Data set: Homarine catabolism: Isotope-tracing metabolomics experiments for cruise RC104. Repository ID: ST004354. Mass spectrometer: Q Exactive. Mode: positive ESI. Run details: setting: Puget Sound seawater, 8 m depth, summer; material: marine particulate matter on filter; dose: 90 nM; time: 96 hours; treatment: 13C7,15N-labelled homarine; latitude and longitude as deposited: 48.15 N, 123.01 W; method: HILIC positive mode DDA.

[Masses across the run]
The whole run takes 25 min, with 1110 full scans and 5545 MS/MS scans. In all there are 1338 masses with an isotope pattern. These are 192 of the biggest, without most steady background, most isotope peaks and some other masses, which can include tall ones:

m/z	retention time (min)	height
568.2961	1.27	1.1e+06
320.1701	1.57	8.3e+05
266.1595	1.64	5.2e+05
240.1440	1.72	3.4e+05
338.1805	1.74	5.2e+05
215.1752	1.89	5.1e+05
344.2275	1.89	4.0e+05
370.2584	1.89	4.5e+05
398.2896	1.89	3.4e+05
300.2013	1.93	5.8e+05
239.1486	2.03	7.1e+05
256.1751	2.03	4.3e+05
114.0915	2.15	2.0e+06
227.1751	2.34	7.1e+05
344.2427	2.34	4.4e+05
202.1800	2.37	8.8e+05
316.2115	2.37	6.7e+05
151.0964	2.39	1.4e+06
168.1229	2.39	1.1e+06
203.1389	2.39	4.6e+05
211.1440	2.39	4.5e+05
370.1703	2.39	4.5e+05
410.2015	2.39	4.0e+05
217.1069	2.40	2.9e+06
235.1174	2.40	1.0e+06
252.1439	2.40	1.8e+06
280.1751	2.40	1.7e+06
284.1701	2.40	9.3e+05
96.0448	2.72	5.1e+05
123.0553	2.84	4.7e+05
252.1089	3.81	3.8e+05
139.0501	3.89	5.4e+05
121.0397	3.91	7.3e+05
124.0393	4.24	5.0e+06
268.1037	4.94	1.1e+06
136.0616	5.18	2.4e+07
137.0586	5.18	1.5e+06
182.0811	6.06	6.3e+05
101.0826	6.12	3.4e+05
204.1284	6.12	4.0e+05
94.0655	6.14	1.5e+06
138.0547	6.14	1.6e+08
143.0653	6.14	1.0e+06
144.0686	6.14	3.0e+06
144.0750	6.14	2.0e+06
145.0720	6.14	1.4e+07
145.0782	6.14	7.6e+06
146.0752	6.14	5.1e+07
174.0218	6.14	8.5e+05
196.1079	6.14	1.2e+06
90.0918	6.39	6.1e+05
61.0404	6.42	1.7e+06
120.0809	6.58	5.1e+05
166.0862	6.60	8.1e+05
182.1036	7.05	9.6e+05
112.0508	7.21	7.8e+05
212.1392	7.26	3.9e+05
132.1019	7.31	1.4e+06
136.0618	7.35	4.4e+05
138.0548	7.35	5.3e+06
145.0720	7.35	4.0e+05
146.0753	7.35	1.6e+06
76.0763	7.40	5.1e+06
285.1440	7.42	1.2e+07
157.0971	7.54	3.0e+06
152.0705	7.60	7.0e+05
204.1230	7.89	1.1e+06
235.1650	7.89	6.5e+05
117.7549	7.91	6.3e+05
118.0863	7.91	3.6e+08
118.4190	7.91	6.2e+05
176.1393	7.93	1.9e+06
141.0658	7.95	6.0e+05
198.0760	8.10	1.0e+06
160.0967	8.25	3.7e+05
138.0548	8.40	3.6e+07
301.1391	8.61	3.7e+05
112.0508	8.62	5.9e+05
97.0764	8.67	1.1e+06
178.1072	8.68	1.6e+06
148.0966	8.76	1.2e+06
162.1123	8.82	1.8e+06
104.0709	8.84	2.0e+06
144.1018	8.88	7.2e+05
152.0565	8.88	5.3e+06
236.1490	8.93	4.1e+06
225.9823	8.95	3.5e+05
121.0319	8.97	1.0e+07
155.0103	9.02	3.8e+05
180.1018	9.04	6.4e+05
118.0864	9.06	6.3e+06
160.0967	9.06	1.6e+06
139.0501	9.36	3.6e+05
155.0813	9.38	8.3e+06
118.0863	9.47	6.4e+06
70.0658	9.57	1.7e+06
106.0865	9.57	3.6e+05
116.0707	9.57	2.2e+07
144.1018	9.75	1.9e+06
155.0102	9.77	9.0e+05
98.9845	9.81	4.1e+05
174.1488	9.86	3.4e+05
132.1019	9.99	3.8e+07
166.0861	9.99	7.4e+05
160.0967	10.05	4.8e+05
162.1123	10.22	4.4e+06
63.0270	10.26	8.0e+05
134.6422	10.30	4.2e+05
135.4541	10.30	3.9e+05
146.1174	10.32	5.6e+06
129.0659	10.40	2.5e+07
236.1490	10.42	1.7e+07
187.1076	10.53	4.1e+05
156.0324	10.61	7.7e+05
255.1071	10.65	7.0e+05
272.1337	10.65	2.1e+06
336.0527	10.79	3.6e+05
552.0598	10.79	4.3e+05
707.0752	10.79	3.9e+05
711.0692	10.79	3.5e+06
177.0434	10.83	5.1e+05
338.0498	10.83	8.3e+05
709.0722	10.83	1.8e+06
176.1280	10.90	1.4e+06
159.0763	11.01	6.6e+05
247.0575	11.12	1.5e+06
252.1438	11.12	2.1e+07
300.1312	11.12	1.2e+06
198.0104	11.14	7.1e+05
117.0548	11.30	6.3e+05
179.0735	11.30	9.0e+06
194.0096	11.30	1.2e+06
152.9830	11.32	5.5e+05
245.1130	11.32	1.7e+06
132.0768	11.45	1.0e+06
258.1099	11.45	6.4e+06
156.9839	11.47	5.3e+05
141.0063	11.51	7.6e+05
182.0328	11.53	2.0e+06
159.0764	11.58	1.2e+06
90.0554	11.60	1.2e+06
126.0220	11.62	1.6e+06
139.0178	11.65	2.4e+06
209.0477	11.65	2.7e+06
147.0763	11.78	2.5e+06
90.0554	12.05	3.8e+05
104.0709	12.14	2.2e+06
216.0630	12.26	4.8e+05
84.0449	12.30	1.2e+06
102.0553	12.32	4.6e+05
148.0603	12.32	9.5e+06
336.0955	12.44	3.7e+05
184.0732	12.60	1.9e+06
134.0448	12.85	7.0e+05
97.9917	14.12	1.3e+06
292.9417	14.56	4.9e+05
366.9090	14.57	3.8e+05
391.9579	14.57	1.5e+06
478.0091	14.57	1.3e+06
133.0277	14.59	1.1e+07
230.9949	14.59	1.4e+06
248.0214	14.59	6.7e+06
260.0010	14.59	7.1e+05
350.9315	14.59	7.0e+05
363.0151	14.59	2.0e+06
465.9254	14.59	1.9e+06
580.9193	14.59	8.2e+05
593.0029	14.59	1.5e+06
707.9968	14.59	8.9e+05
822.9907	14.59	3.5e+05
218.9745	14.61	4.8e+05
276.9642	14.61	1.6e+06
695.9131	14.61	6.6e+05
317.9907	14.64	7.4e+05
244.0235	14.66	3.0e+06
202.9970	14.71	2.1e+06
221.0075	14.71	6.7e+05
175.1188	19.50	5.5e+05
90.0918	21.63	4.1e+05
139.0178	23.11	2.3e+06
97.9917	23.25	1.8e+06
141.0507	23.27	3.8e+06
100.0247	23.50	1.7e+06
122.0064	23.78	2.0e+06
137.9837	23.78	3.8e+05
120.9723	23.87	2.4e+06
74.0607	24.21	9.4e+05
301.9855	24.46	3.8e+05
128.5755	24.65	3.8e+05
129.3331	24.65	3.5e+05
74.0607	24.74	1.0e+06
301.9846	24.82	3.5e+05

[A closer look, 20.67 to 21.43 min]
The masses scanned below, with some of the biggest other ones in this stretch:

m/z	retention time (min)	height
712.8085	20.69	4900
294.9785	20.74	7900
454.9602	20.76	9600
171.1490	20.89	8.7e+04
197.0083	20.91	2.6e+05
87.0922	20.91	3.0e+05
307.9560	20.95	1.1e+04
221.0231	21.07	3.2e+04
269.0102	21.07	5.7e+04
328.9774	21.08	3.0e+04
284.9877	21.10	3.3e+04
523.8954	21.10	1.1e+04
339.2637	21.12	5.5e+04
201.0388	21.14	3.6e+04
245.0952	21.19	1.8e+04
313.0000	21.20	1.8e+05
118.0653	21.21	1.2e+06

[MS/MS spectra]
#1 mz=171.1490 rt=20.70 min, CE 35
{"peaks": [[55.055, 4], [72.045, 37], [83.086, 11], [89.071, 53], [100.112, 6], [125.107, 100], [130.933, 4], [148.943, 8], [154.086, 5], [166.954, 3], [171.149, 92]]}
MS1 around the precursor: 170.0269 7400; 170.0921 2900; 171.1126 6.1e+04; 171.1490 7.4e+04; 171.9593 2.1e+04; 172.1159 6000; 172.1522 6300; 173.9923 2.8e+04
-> Mass differences fit C2H6O to 125.107. Likely formula C9H18N2O ([M+H]+, ion C9H19N2O+). This scan alone may not settle the call.

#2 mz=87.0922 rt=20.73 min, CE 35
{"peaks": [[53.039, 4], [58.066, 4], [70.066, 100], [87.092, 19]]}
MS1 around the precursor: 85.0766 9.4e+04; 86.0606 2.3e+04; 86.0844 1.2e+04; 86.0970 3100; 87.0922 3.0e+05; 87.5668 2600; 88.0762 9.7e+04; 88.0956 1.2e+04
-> Mass differences fit NH3 to 70.066. Likely formula C4H10N2 ([M+H]+, ion C4H11N2+).

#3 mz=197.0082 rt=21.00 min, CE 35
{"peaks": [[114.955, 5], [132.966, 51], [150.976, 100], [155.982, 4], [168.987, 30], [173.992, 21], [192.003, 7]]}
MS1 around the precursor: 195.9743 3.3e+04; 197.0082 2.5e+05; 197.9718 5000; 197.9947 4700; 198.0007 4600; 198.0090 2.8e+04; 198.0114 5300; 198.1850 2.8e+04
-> Reads as inorganic or metal-containing ion.

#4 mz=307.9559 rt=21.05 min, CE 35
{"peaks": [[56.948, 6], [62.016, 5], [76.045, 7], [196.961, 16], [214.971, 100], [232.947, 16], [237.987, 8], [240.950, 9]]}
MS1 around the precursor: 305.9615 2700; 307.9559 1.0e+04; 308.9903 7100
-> Reads as inorganic or metal-containing ion.

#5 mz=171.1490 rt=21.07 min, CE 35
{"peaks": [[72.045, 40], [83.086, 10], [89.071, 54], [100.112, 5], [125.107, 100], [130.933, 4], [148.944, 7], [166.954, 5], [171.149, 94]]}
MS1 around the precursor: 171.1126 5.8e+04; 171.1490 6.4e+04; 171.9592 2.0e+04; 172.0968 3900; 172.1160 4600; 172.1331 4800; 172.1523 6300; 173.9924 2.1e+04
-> Mass differences fit C2H6O to 125.107. Likely formula C9H18N2O ([M+H]+, ion C9H19N2O+). This scan alone may not settle the call.
Ranked candidates for C9H18N2O [M+H]+:
- 18% 3-Cyclohexyl-1,1-dimethylurea, CN(C)C(=O)NC1CCCCC1
- 82% something else

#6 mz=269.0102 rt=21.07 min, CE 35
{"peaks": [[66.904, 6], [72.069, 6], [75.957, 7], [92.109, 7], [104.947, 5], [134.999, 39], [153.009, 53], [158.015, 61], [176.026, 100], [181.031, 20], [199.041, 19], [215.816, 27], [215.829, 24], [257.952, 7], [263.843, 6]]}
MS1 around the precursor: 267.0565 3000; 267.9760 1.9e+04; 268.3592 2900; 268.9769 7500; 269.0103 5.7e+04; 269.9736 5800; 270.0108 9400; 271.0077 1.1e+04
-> Reads as metal adduct ion.

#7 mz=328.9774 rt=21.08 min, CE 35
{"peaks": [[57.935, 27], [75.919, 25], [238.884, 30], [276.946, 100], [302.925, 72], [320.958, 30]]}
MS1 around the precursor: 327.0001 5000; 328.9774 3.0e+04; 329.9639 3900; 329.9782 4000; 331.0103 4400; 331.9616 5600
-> Reads as inorganic or metal-containing ion.

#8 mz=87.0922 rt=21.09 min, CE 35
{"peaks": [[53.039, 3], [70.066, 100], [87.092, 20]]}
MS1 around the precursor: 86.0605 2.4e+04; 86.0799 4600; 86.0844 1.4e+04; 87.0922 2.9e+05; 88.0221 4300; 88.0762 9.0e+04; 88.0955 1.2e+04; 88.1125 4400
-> Mass differences fit NH3 to 70.066. Likely formula C4H10N2 ([M+H]+, ion C4H11N2+).
Ranked candidates for C4H10N2 [M+H]+:
- 11% 2-methylprop-1-ene-1,1-diamine, CC(C)=C(N)N
- 4% 1-imino-2-methylpropan-2-amine, CC(C)(N)C=N
- 4% but-3-ene-1,1-diamine, C=CCC(N)N
- 4% 2-(methylideneamino)propan-2-amine, C=NC(C)(C)N
- 3% pyrrolidin-3-amine, NC1CCNC1
- 74% something else

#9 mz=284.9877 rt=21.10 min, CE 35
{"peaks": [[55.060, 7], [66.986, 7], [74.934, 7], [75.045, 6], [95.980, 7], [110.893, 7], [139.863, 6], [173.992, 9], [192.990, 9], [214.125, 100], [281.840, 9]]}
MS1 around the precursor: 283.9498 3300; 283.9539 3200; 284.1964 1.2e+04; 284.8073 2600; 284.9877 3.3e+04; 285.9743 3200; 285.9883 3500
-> Reads as inorganic or metal-containing ion. This scan alone may not settle the call.

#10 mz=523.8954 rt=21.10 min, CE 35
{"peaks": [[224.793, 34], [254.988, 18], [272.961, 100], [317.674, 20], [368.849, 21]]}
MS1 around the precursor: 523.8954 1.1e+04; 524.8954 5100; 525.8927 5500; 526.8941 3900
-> Reads as inorganic or metal-containing ion.

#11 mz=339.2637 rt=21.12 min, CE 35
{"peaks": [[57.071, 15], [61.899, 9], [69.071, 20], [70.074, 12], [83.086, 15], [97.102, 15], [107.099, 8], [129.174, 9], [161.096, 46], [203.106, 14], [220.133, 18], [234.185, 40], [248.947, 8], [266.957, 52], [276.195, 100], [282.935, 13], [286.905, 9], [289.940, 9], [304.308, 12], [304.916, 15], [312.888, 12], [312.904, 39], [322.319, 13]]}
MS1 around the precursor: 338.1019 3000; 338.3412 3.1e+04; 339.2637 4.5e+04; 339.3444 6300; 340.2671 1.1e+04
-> Fragments with one fitting formula: 97.102 C7H13+, 83.086 C6H11+, 69.071 C5H9+.

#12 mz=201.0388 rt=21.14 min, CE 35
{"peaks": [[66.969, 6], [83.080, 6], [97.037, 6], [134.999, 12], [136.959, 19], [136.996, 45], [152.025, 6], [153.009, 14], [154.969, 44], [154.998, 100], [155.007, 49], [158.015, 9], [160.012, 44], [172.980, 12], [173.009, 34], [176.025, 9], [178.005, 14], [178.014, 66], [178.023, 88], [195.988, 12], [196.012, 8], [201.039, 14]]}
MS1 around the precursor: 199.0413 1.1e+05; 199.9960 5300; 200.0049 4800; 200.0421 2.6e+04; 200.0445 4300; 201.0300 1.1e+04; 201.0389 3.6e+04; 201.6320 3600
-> Mass differences fit C2H4 to 173.009, C2H6O to 154.998. Fragments with one fitting formula: 173.009 C6H5O6+.

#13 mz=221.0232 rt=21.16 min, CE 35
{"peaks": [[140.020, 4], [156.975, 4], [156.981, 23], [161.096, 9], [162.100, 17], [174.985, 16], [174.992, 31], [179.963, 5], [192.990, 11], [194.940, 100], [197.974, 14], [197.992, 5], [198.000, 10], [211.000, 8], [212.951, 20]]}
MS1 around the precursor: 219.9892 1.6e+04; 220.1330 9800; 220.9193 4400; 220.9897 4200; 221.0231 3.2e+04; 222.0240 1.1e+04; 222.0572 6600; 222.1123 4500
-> Reads as inorganic or metal-containing ion.

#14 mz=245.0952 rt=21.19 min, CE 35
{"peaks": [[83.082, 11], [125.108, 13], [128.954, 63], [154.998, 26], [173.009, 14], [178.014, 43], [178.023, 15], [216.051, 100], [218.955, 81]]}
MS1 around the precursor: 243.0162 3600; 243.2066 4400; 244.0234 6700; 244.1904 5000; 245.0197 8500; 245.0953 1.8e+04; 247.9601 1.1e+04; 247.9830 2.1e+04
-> The ion is C10H17N2O3S+. Another ion of the same compound would help confirm this. Some main peaks are unassigned, so the spectrum may be mixed.

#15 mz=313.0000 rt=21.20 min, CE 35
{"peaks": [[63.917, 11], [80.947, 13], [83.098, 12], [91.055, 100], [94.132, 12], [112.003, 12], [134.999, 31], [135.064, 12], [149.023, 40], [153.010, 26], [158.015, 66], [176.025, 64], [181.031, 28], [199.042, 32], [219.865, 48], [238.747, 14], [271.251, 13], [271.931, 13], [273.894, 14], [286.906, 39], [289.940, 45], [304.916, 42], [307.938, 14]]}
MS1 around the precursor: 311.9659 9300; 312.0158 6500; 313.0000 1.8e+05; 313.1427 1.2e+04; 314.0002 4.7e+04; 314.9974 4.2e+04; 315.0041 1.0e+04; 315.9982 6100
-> Fragments with one fitting formula: 112.003 C4H2NO3+, 91.055 C7H7+. Commonly read as 91.055 (benzyl or tropylium), though other structures fit.

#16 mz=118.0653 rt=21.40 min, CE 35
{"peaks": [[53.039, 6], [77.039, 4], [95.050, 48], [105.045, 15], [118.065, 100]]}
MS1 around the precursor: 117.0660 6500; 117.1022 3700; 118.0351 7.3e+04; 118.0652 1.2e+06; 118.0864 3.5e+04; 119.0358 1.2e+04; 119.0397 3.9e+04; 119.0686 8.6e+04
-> Fragment formulas: 77.039 C6H5+, 53.039 C4H5+. Ion formula probably C8H8N+.

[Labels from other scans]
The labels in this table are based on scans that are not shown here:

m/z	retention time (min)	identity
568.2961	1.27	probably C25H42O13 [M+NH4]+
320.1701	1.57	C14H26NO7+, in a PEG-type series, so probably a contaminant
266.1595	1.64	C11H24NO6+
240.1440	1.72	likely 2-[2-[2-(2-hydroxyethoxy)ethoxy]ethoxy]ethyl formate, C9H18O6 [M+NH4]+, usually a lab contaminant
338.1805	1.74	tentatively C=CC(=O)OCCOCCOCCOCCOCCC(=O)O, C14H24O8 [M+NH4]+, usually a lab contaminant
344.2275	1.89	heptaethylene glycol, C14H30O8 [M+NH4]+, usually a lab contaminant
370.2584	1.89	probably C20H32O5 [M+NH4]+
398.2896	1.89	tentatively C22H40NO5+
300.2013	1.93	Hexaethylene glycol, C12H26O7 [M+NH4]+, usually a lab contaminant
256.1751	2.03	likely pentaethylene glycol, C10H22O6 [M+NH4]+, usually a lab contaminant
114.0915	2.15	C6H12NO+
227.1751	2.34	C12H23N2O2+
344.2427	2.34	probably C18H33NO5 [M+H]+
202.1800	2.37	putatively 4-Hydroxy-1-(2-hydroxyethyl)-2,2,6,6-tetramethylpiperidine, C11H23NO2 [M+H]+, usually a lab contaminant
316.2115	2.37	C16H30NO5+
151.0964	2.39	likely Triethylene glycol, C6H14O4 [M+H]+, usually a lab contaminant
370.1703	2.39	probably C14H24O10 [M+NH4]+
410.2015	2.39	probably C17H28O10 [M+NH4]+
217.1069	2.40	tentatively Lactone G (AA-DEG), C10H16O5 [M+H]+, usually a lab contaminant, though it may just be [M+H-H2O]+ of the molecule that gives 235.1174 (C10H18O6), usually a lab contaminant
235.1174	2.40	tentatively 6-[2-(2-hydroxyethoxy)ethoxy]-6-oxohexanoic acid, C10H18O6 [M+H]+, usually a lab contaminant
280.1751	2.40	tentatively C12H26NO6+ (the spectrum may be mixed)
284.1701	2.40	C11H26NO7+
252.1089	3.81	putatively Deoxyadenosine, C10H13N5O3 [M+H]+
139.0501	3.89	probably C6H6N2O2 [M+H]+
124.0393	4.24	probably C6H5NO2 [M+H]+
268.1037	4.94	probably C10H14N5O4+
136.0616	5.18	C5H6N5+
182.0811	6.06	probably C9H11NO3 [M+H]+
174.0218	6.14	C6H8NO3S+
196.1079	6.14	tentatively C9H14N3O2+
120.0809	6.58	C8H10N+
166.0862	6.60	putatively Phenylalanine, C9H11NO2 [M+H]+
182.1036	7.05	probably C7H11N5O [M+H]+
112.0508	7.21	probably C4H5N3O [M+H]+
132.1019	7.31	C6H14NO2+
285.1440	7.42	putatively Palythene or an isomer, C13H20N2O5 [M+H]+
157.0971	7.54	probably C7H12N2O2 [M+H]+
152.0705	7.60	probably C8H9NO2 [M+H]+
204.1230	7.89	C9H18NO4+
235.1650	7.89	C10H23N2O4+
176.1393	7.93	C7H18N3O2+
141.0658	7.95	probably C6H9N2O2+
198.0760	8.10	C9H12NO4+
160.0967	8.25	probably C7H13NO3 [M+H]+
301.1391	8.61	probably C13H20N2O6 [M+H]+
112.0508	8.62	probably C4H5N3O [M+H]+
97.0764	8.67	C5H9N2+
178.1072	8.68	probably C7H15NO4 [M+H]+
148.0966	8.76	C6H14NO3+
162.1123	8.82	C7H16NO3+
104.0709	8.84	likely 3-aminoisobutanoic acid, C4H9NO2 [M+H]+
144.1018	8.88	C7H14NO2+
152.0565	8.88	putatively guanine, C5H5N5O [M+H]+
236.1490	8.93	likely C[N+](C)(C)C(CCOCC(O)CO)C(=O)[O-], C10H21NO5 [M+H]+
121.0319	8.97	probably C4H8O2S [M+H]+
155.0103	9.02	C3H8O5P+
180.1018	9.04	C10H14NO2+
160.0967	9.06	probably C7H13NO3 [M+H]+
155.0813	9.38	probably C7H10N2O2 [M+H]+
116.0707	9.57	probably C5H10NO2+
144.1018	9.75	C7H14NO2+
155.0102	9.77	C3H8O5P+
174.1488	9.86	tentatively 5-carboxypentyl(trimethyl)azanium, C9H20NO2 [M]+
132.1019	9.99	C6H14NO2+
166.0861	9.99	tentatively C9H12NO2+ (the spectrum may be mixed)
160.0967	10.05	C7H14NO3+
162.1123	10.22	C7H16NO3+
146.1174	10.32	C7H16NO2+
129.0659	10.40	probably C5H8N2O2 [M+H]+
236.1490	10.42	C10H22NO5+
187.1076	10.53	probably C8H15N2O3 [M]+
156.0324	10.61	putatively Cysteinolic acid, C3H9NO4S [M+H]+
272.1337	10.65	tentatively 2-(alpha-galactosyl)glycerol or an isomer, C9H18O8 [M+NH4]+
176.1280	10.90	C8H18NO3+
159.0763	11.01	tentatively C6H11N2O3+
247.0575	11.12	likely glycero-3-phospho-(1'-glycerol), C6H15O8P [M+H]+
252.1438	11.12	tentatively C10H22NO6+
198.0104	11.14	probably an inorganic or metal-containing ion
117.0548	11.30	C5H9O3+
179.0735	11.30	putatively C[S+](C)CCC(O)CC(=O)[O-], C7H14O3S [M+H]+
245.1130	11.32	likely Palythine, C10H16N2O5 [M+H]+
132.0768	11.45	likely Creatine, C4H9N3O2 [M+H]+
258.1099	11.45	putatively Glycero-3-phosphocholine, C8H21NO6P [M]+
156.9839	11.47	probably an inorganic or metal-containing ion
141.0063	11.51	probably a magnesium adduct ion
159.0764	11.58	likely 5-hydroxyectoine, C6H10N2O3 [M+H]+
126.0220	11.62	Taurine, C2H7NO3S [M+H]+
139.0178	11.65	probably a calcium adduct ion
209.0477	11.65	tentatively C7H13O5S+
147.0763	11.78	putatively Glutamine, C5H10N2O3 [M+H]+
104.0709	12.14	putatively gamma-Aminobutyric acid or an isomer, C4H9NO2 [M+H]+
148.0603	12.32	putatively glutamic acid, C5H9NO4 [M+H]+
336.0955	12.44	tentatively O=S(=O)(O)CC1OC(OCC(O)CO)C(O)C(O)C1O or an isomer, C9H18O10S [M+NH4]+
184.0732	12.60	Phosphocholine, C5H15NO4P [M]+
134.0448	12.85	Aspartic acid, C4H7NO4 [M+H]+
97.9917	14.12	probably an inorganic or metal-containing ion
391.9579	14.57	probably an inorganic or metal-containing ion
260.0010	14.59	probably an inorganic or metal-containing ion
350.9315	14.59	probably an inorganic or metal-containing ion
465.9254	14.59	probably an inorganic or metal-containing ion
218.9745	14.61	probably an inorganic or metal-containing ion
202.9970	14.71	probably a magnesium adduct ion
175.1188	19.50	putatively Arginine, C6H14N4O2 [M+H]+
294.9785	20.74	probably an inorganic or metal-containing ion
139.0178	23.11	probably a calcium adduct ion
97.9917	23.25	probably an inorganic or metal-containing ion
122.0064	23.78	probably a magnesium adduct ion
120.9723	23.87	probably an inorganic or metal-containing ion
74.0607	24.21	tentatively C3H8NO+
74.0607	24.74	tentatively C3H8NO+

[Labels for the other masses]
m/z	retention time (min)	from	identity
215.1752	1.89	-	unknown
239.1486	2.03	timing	probably [M+H]+ of the molecule that gives 256.1751 (likely pentaethylene glycol), usually a lab contaminant
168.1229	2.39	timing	probably [M+NH4]+ of the molecule that gives 151.0964 (likely Triethylene glycol), usually a lab contaminant
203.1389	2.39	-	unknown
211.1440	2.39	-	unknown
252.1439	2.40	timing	probably [M+NH4]+ of the molecule that gives 235.1174 (C10H18O6), usually a lab contaminant
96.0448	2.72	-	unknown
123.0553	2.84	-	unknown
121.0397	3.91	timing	probably [M+H-H2O]+ of the molecule that gives 139.0501 (C6H6N2O2)
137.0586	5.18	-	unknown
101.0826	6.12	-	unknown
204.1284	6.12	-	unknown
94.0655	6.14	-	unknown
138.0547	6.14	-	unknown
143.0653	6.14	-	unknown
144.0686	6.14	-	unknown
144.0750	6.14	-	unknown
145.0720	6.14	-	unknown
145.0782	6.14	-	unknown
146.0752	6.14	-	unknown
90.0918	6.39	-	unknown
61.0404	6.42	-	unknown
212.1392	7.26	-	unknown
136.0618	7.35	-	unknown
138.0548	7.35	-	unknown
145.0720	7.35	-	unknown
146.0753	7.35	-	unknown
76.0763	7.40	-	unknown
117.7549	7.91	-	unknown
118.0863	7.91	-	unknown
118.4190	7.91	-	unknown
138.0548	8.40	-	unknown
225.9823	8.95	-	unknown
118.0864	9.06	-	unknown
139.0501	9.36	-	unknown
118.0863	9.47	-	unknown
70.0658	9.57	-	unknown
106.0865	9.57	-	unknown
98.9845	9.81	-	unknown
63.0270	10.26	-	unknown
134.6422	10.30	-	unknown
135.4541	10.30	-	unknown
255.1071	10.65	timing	probably [M+H]+ of the molecule that gives 272.1337 (tentatively 2-(alpha-galactosyl)glycerol or an isomer)
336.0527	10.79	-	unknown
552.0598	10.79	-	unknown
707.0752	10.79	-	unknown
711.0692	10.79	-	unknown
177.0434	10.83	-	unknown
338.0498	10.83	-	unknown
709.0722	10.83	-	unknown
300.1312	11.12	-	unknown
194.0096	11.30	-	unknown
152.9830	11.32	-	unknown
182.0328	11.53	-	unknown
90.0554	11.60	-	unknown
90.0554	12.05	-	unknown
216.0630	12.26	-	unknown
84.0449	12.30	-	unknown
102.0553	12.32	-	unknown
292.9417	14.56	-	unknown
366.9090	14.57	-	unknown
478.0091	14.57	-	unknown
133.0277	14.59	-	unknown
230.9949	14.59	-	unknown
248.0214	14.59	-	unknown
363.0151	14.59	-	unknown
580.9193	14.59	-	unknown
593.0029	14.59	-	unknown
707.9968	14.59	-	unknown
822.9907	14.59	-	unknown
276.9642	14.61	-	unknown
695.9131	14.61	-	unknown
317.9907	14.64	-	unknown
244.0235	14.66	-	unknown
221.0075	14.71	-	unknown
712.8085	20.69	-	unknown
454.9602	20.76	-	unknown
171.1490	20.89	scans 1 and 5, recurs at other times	probably C9H18N2O [M+H]+ (perhaps background, or a peak's tail)
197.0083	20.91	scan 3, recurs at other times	probably an inorganic or metal-containing ion (perhaps background, or a peak's tail)
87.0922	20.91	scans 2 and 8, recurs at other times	probably C4H10N2 [M+H]+ (perhaps background, or a peak's tail)
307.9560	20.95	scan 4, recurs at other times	probably an inorganic or metal-containing ion (perhaps background, or a peak's tail)
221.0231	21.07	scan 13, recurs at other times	probably an inorganic or metal-containing ion (perhaps background, or a peak's tail)
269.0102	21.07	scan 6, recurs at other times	probably a metal adduct ion (perhaps background, or a peak's tail)
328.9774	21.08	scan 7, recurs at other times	probably an inorganic or metal-containing ion (perhaps background, or a peak's tail)
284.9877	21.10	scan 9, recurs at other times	probably an inorganic or metal-containing ion (perhaps background, or a peak's tail)
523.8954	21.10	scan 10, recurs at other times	probably an inorganic or metal-containing ion (perhaps background, or a peak's tail)
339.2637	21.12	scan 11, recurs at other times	unknown (perhaps background, or a peak's tail)
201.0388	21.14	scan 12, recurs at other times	unknown (perhaps background, or a peak's tail)
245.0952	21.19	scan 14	probably C10H17N2O3S+ (the spectrum may be mixed)
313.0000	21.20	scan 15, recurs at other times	unknown (perhaps background, or a peak's tail)
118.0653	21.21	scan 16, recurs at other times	tentatively C8H8N+ (perhaps background, or a peak's tail)
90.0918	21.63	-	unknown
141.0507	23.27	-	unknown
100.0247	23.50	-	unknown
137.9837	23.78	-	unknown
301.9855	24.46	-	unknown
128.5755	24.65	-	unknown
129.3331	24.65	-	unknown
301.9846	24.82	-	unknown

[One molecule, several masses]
- At 2.03 min, 2 masses probably come from one molecule, likely pentaethylene glycol (C10H22O6), usually a lab contaminant: 256.1751 [M+NH4]+ and 239.1486 [M+H]+.
- At 2.39 min, 2 masses probably come from one molecule, likely Triethylene glycol (C6H14O4), usually a lab contaminant: 151.0964 [M+H]+ and 168.1229 [M+NH4]+.
- At 2.40 min, 2 masses probably come from one molecule, tentatively 6-[2-(2-hydroxyethoxy)ethoxy]-6-oxohexanoic acid (C10H18O6), usually a lab contaminant: 235.1174 [M+H]+ and 252.1439 [M+NH4]+.
- At 3.89 min, 2 masses probably come from one molecule, C6H6N2O2: 139.0501 [M+H]+ and 121.0397 [M+H-H2O]+.
- At 10.65 min, 2 masses probably come from one molecule, tentatively 2-(alpha-galactosyl)glycerol or an isomer (C9H18O8): 272.1337 [M+NH4]+ and 255.1071 [M+H]+.